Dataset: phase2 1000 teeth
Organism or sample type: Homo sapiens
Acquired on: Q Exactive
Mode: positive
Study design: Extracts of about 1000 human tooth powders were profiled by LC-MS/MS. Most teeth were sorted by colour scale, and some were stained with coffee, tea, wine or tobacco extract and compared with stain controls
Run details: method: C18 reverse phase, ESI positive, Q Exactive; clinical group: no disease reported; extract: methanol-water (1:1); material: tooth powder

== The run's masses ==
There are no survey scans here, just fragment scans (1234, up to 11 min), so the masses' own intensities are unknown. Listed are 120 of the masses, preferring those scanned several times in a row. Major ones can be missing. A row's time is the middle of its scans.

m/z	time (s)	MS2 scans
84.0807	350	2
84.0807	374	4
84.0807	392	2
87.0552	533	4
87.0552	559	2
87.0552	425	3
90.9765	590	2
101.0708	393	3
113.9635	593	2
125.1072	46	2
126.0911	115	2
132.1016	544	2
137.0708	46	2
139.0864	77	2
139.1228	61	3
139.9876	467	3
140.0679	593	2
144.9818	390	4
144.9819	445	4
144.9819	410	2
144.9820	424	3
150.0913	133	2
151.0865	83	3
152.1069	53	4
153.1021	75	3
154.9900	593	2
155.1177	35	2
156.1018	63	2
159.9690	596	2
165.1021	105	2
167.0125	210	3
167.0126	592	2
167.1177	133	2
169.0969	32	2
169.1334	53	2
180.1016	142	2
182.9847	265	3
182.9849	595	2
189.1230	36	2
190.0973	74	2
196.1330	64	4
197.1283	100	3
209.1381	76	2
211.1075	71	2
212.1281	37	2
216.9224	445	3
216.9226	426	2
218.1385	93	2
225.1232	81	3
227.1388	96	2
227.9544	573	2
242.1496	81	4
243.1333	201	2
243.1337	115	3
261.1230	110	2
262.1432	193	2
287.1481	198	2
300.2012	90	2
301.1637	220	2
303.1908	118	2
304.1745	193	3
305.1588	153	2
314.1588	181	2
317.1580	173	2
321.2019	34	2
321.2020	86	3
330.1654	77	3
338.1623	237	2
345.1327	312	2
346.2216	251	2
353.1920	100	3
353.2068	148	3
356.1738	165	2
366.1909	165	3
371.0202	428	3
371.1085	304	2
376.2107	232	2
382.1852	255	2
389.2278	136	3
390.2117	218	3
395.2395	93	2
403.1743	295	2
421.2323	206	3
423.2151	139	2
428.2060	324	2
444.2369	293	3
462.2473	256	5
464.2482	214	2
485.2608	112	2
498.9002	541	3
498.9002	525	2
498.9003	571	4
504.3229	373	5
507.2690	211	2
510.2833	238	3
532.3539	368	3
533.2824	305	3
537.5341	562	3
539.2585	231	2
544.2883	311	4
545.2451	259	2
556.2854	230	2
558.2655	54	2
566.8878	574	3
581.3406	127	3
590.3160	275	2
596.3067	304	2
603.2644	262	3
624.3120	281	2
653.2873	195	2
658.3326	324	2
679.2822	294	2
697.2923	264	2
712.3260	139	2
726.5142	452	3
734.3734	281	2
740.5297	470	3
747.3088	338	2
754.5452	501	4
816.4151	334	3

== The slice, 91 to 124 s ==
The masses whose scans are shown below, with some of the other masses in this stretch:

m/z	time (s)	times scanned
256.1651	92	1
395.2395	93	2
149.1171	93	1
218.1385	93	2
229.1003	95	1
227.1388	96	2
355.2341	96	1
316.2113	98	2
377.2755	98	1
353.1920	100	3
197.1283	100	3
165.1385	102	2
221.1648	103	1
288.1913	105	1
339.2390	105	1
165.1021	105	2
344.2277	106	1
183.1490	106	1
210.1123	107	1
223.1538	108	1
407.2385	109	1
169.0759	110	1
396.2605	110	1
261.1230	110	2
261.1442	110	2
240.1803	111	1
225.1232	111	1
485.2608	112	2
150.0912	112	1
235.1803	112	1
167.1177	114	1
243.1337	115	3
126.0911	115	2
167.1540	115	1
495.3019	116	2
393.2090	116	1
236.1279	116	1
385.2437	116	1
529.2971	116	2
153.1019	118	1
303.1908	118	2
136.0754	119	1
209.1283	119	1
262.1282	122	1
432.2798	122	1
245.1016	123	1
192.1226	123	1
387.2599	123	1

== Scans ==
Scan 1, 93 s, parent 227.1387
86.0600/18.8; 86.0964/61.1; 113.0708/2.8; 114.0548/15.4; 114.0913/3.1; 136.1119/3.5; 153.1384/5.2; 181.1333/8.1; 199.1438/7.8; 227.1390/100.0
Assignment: C11H19N2O3+; most likely C11H18N2O3 as [M+H]+. No structure assigned. (p = 0.97).
Structure candidates for C11H18N2O3 [M+H]+, most likely first:
  CC(C)CC1NC(=O)C2C(O)CCN2C1=O 0.27
  cyclo(L-Leu-L-4-Hyp), CC(C)CC1NC(=O)C2CC(O)CN2C1=O 0.12
  cyclo(2-Hydroxy-Pro-Leu), CC(C)CC1NC(=O)C2(O)CCCN2C1=O 0.09
  CCC(C)C1NC(=O)C2C(O)CCN2C1=O 0.06
  CC(C)CC1N=C(O)C2CCC(O)N2C1=O 0.06
  other 0.40
Annotated peaks:
  227.1390 precursor
  199.1438 C10H19N2O2+ loss of CO
  181.1333 C10H17N2O+ loss of CH2O2
  153.1384 C9H17N2+ loss of C2H2O3
  136.1119 C9H14N+ loss of C2H5NO3
  114.0913 C6H12NO+ loss of C5H7NO2
  114.0548 C5H8NO2+ loss of C6H11NO
  113.0708 C5H9N2O+ loss of C6H10O2
  86.0964 C5H12N+ loss of C6H7NO3
  86.0600 C4H8NO+ loss of C7H11NO2

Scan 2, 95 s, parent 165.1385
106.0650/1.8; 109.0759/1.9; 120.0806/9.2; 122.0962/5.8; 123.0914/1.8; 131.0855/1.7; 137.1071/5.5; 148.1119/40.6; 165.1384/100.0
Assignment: C10H17N2+; most likely C10H16N2 as [M+H]+. No structure assigned. (p = 0.81).
Annotated peaks:
  165.1384 precursor
  148.1119 C10H14N+ loss of NH3
  137.1071 C8H13N2+ loss of C2H4
  123.0914 C7H11N2+ loss of C3H6
  122.0962 C8H12N+ loss of C2H5N
  120.0806 C8H10N+ loss of C2H7N
  109.0759 C6H9N2+ loss of C4H8
  106.0650 C7H8N+ loss of C3H9N

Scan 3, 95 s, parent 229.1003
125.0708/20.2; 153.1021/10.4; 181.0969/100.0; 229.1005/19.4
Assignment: C10H17N2O2S+; most likely C10H16N2O2S as [M+H]+. No structure assigned. (p = 0.99).
Structure candidates for C10H16N2O2S [M+H]+, most likely first:
  cyclo(methionylpropyl), CSCCC1NC(=O)C2CCCN2C1=O 0.47
  other 0.53
Annotated peaks:
  229.1005 precursor
  181.0969 C9H13N2O2+ loss of CH4S
  153.1021 C8H13N2O+ loss of C2H4OS
  125.0708 C6H9N2O+ loss of C4H8OS

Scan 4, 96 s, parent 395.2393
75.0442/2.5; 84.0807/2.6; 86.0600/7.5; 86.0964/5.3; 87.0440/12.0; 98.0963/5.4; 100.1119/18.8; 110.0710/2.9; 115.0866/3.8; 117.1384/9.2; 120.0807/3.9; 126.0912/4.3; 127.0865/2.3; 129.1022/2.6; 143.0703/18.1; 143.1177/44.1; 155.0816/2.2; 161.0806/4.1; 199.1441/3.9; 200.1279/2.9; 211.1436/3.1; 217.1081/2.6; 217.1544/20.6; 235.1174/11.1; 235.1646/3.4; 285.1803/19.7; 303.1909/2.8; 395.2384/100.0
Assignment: Formula candidates: C17H35N2O8+, score 0.29; C18H31N6O4+, score 0.10. Low-mass fragments fit 120.0807 C8H10N+, 117.1384 C6H17N2+, 115.0866 C5H11N2O+, 100.1119 C6H14N+, 98.0963 C6H12N+, 87.0440 C4H7O2+, 86.0964 C5H12N+, 86.0600 C4H8NO+, 84.0807 C5H10N+, 75.0442 C3H7O2+.

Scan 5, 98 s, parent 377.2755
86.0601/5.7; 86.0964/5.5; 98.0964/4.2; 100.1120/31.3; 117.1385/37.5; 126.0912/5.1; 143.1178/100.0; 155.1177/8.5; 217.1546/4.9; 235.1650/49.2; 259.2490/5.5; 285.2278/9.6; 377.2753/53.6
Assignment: Formula candidates: C17H37N4O5+, score 0.13. Low-mass fragments fit 117.1385 C6H17N2+, 100.1120 C6H14N+, 86.0964 C5H12N+, 86.0601 C4H8NO+.

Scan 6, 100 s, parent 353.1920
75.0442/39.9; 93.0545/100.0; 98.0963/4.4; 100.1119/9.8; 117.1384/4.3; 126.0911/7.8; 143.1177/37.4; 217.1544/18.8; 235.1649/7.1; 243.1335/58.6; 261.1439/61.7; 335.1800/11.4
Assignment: Formula candidates: C14H29N2O8+, score 0.59. The first would be C14H28N2O8 as [M+H]+. If C14H29N2O8+: peaks explained: 335.1800 C14H27N2O7+, 261.1439 C11H21N2O5+, 243.1335 C11H19N2O4+, 235.1649 C10H23N2O4+, 217.1544 C10H21N2O3+, 143.1177 C7H15N2O+, 126.0911 C7H12NO+, 117.1384 C6H17N2+, 100.1119 C6H14N+, 98.0963 C6H12N+, 93.0545 C3H9O3+, 75.0442 C3H7O2+.

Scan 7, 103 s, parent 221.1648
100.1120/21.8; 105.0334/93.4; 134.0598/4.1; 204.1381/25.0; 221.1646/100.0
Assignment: Tentatively N-(6-aminohexyl)benzamide, NCCCCCCNC(=O)c1ccccc1 (C13H20N2O, [M+H]+). (p = 0.55).
Structure candidates for C13H20N2O [M+H]+, most likely first:
  N-(6-aminohexyl)benzamide, NCCCCCCNC(=O)c1ccccc1 0.55
  other 0.45
Annotated peaks:
  221.1646 precursor
  204.1381 C13H18NO+ loss of NH3
  134.0598 C8H8NO+ loss of C5H13N
  105.0334 C7H5O+ loss of C6H16N2
  100.1120 C6H14N+ loss of C7H7NO

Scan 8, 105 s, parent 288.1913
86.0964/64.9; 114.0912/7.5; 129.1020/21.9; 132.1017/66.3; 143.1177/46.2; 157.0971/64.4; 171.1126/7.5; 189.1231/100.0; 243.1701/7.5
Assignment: C13H26N3O4+; most likely C13H25N3O4 as [M+H]+. No structure assigned. (p = 1.00).
Structure candidates for C13H25N3O4 [M+H]+, most likely first:
  Val-Gly-Leu, CC(C)CC(NC(=O)CNC(=O)C(N)C(C)C)C(=O)O 0.23
  Val-Gly-Ile, CCC(C)C(NC(=O)CNC(=O)C(N)C(C)C)C(=O)O 0.16
  other 0.61
Annotated peaks:
  243.1701 C12H23N2O3+ loss of CH3NO
  189.1231 C8H17N2O3+ loss of C5H9NO
  171.1126 C8H15N2O2+ loss of C5H11NO2
  157.0971 C7H13N2O2+ loss of C6H13NO2
  143.1177 C7H15N2O+ loss of C6H11NO3
  132.1017 C6H14NO2+ loss of C7H12N2O2
  129.1020 C6H13N2O+ loss of C7H13NO3
  114.0912 C6H12NO+ loss of C7H14N2O3
  86.0964 C5H12N+

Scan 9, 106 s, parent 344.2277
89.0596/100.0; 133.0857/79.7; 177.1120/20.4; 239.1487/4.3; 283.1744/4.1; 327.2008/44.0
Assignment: [M+NH4]+ of C14H30O8: heptaethylene glycol, OCCOCCOCCOCCOCCOCCOCCO. (p = 0.96).
Structure candidates for C14H30O8 [M+NH4]+, most likely first:
  heptaethylene glycol, OCCOCCOCCOCCOCCOCCOCCO 0.96
  other 0.04
Annotated peaks:
  327.2008 C14H31O8+ loss of NH3
  283.1744 C12H27O7+ from *OCCOCCOCCOCCOCCOCCO
  239.1487 C10H23O6+ from *OCCOCCOCCOCCOCCO
  177.1120 C8H17O4+ from *CCOCCOCCOCCO
  133.0857 C6H13O3+ from *CCOCCOCCO
  89.0596 C4H9O2+ from *CCOCCO

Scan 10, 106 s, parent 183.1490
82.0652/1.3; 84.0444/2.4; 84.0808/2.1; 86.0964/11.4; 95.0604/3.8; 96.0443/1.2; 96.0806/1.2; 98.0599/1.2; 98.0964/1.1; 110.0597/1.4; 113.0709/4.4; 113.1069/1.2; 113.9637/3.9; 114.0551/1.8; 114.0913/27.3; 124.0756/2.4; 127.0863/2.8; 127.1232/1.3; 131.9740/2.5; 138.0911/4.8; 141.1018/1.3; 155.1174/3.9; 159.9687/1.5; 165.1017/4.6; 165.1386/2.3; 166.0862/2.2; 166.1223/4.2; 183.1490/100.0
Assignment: The ion is C10H19N2O+. (p = 0.98).
Annotated peaks:
  183.1490 precursor
  166.1223 C10H16NO+ loss of NH3
  165.1386 C10H17N2+ loss of H2O
  155.1174 C8H15N2O+ loss of C2H4
  141.1018 C7H13N2O+ loss of C3H6
  138.0911 C8H12NO+ loss of C2H7N
  127.1232 C7H15N2+ loss of C3H4O
  127.0863 C6H11N2O+ loss of C4H8
  124.0756 C7H10NO+ loss of C3H9N
  114.0913 C6H12NO+ loss of C4H7N
  113.1069 C6H13N2+ loss of C4H6O
  113.0709 C5H9N2O+ loss of C5H10
  110.0597 C6H8NO+ loss of C4H11N
  98.0964 C6H12N+ loss of C4H7NO
  98.0599 C5H8NO+ loss of C5H11N
  96.0806 C6H10N+ loss of C4H9NO
  96.0443 C5H6NO+ loss of C5H13N
  95.0604 C5H7N2+ loss of C5H12O
  86.0964 C5H12N+ loss of C5H7NO
  84.0808 C5H10N+ loss of C5H9NO
  84.0444 C4H6NO+ loss of C6H13N
  82.0652 C5H8N+ loss of C5H11NO

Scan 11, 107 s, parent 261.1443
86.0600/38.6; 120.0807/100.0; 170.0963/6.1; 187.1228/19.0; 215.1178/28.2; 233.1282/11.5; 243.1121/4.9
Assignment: Tentative composition C11H21N2O5+. This scan alone may not settle the call. (p = 0.86).
Annotated peaks:
  120.0807 C8H10N+
  86.0600 C4H8NO+ loss of C7H13NO4

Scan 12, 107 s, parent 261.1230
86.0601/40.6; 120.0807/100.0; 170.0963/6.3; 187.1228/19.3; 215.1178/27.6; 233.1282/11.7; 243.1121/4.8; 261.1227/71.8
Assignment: Formula C14H16N2O3, ion [M+H]+. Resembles cyclo(-L-Phe-D-6-Hyp) (O=C1C(Cc2ccccc2)NC(=O)C2(O)CCCN12) but not peak for peak; possibly an isomer.
Annotated peaks:
  261.1227 precursor
  215.1178 C13H15N2O+ loss of CH2O2
  187.1228 C12H15N2+ loss of C2H2O3
  170.0963 C12H12N+ loss of C2H5NO3
  120.0807 C8H10N+ loss of C6H7NO3
  86.0601 C4H8NO+ loss of C10H9NO2

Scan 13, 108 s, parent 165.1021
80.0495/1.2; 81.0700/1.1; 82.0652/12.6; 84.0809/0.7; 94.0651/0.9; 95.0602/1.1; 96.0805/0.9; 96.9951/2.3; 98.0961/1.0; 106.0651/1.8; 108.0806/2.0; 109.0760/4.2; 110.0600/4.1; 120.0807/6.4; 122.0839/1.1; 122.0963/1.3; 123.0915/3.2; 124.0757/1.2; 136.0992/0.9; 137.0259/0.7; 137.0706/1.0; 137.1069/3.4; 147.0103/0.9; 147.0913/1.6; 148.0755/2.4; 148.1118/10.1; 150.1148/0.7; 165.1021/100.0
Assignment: The ion is C9H13N2O+. (p = 0.93).
Annotated peaks:
  165.1021 precursor
  148.0755 C9H10NO+ loss of NH3
  147.0913 C9H11N2+ loss of H2O
  137.1069 C8H13N2+ loss of CO
  137.0706 C7H9N2O+ loss of C2H4
  124.0757 C7H10NO+ loss of C2H3N
  123.0915 C7H11N2+ loss of C2H2O
  122.0963 C8H12N+ loss of HNCO
  120.0807 C8H10N+ loss of CH3NO
  110.0600 C6H8NO+ loss of C3H5N
  109.0760 C6H9N2+ loss of C3H4O
  108.0806 C7H10N+ loss of C2H3NO
  106.0651 C7H8N+ loss of C2H5NO
  98.0961 C6H12N+ loss of C3HNO
  96.0805 C6H10N+ loss of C3H3NO
  95.0602 C5H7N2+ loss of C4H6O
  94.0651 C6H8N+ loss of C3H5NO
  84.0809 C5H10N+ loss of C4H3NO
  82.0652 C5H8N+ loss of C4H5NO
  81.0700 C6H9+ loss of C3H4N2O
  80.0495 C5H6N+ loss of C4H7NO

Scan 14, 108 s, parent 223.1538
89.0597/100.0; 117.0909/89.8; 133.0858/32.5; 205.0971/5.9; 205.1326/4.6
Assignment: Tentatively 3,6,9,12-Tetraoxatetradecan-1-ol, CCOCCOCCOCCOCCO (C10H22O5, [M+H]+). (p = 0.55).
Structure candidates for C10H22O5 [M+H]+, most likely first:
  3,6,9,12-Tetraoxatetradecan-1-ol, CCOCCOCCOCCOCCO 0.55
  other 0.45
Annotated peaks:
  133.0858 C6H13O3+ loss of C4H10O2
  117.0909 C6H13O2+ loss of C4H10O3
  89.0597 C4H9O2+ loss of C6H14O3

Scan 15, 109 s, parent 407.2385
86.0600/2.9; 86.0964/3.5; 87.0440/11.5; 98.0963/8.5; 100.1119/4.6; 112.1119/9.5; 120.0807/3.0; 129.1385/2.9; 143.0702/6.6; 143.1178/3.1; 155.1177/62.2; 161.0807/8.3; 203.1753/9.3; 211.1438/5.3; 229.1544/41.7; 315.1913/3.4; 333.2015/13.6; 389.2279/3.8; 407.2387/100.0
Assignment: Formula candidates: C18H35N2O8+, score 0.61. The first would be C18H34N2O8 as [M+H]+. If C18H35N2O8+: fragment formulas: 389.2279 C18H33N2O7+, 333.2015 C15H29N2O6+, 315.1913 C15H27N2O5+, 229.1544 C11H21N2O3+, 211.1438 C11H19N2O2+, 203.1753 C10H23N2O2+, 161.0807 C7H13O4+, 155.1177 C8H15N2O+, 143.1178 C7H15N2O+, 143.0702 C7H11O3+, 129.1385 C7H17N2+, 120.0807 C8H10N+, 112.1119 C7H14N+, 100.1119 C6H14N+, 98.0963 C6H12N+, 87.0440 C4H7O2+, 86.0964 C5H12N+, 86.0600 C4H8NO+.

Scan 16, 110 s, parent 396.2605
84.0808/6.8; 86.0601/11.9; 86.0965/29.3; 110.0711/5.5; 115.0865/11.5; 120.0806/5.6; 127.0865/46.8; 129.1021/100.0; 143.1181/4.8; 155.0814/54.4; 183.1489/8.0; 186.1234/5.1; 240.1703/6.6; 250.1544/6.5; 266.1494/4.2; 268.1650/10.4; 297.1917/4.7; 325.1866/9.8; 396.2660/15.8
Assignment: C19H34N5O4+; most likely C19H33N5O4 as [M+H]+. No structure assigned. (p = 0.72).
Annotated peaks:
  325.1866 C15H25N4O4+ loss of C4H9N
  297.1917 C14H25N4O3+ loss of C5H9NO
  268.1650 C13H22N3O3+ loss of C6H12N2O
  266.1494 C13H20N3O3+ loss of C6H14N2O
  250.1544 C13H20N3O2+ loss of C6H14N2O2
  240.1703 C12H22N3O2+ loss of C7H12N2O2
  186.1234 C8H16N3O2+
  183.1489 C10H19N2O+
  155.0814 C7H11N2O2+
  143.1181 C7H15N2O+
  129.1021 C6H13N2O+
  127.0865 C6H11N2O+
  120.0806 C8H10N+
  115.0865 C5H11N2O+
  110.0711 C5H8N3+
  86.0965 C5H12N+
  86.0601 C4H8NO+
  84.0808 C5H10N+

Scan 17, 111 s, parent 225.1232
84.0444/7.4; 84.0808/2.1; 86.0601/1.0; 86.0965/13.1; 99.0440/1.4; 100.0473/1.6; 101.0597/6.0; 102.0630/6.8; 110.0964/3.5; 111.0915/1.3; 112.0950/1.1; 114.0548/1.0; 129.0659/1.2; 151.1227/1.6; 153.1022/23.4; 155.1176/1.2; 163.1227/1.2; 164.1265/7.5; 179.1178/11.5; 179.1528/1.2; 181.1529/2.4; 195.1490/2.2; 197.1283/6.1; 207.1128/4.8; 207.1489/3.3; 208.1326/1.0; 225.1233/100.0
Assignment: Tentative composition C11H17N2O3+. (p = 0.78).
Annotated peaks:
  225.1233 precursor
  207.1128 C11H15N2O2+ loss of H2O
  197.1283 C10H17N2O2+ loss of CO
  179.1178 C10H15N2O+ loss of CH2O2
  163.1227 C10H15N2+ loss of CH2O3
  155.1176 C8H15N2O+ loss of C3H2O2
  153.1022 C8H13N2O+ loss of C3H4O2
  151.1227 C9H15N2+ loss of C2H2O3
  129.0659 C5H9N2O2+ loss of C6H8O
  114.0548 C5H8NO2+ loss of C6H9NO
  111.0915 C6H11N2+ loss of C5H6O3
  110.0964 C7H12N+ loss of C4H5NO3
  101.0597 C5H9O2+ loss of C6H8N2O
  99.0440 C5H7O2+ loss of C6H10N2O
  86.0965 C5H12N+ loss of C6H5NO3
  86.0601 C4H8NO+ loss of C7H9NO2
  84.0808 C5H10N+ loss of C6H7NO3
  84.0444 C4H6NO+ loss of C7H11NO2

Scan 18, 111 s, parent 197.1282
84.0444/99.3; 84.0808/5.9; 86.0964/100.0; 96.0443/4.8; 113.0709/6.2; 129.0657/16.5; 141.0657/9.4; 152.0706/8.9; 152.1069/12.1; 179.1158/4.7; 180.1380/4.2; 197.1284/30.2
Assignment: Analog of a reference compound (C=CC=CC(=O)NCCCCCN); mass difference +13.9793, +O -H2. (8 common, 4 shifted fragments) Ion C10H17N2O2+, neutral C10H16N2O2. Suggests CH2 oxidized to a carbonyl. Treat the relationship as a lead only.
Annotated peaks:
  197.1284 precursor
  152.1069 C9H14NO+ loss of CH3NO
  152.0706 C8H10NO2+ loss of C2H7N
  141.0657 C6H9N2O2+ loss of C4H8
  113.0709 C5H9N2O+ loss of C5H8O
  96.0443 C5H6NO+ loss of C5H11NO
  86.0964 C5H12N+ loss of C5H5NO2
  84.0808 C5H10N+ loss of C5H7NO2
  84.0444 C4H6NO+ loss of C6H11NO

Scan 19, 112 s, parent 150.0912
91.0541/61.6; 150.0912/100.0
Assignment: The ion is C9H12NO+. (p = 1.00).
Annotated peaks:
  150.0912 precursor
  91.0541 C7H7+ loss of C2H5NO

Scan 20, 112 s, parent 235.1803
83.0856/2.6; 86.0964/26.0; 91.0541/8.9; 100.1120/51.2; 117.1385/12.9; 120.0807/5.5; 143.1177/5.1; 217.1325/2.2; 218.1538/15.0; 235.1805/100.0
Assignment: C14H23N2O+; most likely C14H22N2O as [M+H]+. No structure assigned. (p = 0.98). Class: Benzene and substituted derivatives.
Structure candidates for C14H22N2O [M+H]+, most likely first:
  CNCCCCCNC(=O)Cc1ccccc1 (in silico) 0.14
  other 0.86
Annotated peaks:
  235.1805 precursor
  218.1538 C14H20NO+ loss of NH3
  143.1177 C7H15N2O+ loss of C7H8
  120.0807 C8H10N+ loss of C6H13NO
  117.1385 C6H17N2+ loss of C8H6O
  100.1120 C6H14N+ loss of C8H9NO
  91.0541 C7H7+ loss of C7H16N2O
  86.0964 C5H12N+ loss of C9H11NO
  83.0856 C6H11+ loss of C8H12N2O

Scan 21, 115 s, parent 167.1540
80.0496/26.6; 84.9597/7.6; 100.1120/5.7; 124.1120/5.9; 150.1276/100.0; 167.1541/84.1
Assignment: The ion is C10H19N2+. (p = 0.99).
Annotated peaks:
  167.1541 precursor
  150.1276 C10H16N+ loss of NH3
  124.1120 C8H14N+ loss of C2H5N
  100.1120 C6H14N+ loss of C4H5N
  80.0496 C5H6N+ loss of C5H13N

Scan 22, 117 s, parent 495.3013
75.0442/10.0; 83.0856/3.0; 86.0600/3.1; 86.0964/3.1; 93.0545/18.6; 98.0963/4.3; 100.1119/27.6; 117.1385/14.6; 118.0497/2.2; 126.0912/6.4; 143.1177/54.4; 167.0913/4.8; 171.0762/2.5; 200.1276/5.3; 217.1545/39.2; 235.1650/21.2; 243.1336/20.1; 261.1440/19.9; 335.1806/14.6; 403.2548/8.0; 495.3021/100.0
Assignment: Low-mass fragments fit 117.1385 C6H17N2+, 100.1119 C6H14N+, 98.0963 C6H12N+, 93.0545 C3H9O3+, 86.0964 C5H12N+, 86.0600 C4H8NO+, 83.0856 C6H11+, 75.0442 C3H7O2+.

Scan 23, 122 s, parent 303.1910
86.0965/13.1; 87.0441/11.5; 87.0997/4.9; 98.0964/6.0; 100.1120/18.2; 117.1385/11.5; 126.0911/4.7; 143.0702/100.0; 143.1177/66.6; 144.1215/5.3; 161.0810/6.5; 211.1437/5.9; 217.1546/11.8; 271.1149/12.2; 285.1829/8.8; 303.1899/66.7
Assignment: C14H27N2O5+; most likely C14H26N2O5 as [M+H]+. No structure assigned. (p = 0.85).
Annotated peaks:
  303.1899 precursor
  217.1546 C10H21N2O3+ loss of C4H6O2
  211.1437 C11H19N2O2+ loss of C3H8O3
  161.0810 C7H13O4+ loss of C7H14N2O
  143.1177 C7H15N2O+ loss of C7H12O4
  143.0702 C7H11O3+ loss of C7H16N2O2
  126.0911 C7H12NO+ loss of C7H15NO4
  117.1385 C6H17N2+ loss of C8H10O5
  100.1120 C6H14N+
  98.0964 C6H12N+
  87.0441 C4H7O2+
  86.0965 C5H12N+

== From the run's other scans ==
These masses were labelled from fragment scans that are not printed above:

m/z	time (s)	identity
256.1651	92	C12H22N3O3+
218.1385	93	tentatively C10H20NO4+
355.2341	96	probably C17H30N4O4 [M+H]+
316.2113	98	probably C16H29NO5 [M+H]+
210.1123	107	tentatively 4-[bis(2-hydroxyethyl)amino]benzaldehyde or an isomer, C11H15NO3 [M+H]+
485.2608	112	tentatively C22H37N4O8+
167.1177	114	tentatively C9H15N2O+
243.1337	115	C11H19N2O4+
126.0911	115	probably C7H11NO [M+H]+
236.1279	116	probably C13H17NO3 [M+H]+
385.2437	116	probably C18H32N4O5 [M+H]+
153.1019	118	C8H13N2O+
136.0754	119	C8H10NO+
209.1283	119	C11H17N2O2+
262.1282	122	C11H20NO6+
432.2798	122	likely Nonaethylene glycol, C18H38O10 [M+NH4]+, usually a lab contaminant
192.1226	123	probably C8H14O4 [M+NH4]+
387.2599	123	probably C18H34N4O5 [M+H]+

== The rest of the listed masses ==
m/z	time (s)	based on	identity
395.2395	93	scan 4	not assigned
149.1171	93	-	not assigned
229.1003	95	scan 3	probably C10H16N2O2S [M+H]+
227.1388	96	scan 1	probably C11H18N2O3 [M+H]+
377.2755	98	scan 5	not assigned
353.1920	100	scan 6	not assigned
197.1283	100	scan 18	C10H17N2O2+
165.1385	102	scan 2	probably C10H16N2 [M+H]+
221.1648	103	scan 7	tentatively N-(6-aminohexyl)benzamide, C13H20N2O [M+H]+
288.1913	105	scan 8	probably C13H25N3O4 [M+H]+
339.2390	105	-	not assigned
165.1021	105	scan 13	C9H13N2O+
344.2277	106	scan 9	heptaethylene glycol, C14H30O8 [M+NH4]+, usually a lab contaminant
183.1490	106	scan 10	C10H19N2O+
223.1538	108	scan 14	tentatively 3,6,9,12-Tetraoxatetradecan-1-ol, C10H22O5 [M+H]+, usually a lab contaminant
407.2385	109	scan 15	not assigned
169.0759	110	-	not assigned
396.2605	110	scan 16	probably C19H33N5O4 [M+H]+
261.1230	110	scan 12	tentatively cyclo(-L-Phe-D-6-Hyp) or an isomer, C14H16N2O3 [M+H]+
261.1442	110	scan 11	tentatively C11H21N2O5+
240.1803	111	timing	probably [M+NH4]+ of the molecule that gives 223.1538 (tentatively 3,6,9,12-Tetraoxatetradecan-1-ol), usually a lab contaminant
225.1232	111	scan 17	tentatively C11H17N2O3+
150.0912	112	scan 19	C9H12NO+
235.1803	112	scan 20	probably C14H22N2O [M+H]+
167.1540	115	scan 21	C10H19N2+
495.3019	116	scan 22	not assigned
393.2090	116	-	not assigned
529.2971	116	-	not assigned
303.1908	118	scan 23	probably C14H26N2O5 [M+H]+
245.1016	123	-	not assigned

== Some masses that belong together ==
- At 108 s, 2 masses probably come from one molecule, tentatively 3,6,9,12-Tetraoxatetradecan-1-ol (C10H22O5), usually a lab contaminant: 223.1538 [M+H]+ and 240.1803 [M+NH4]+.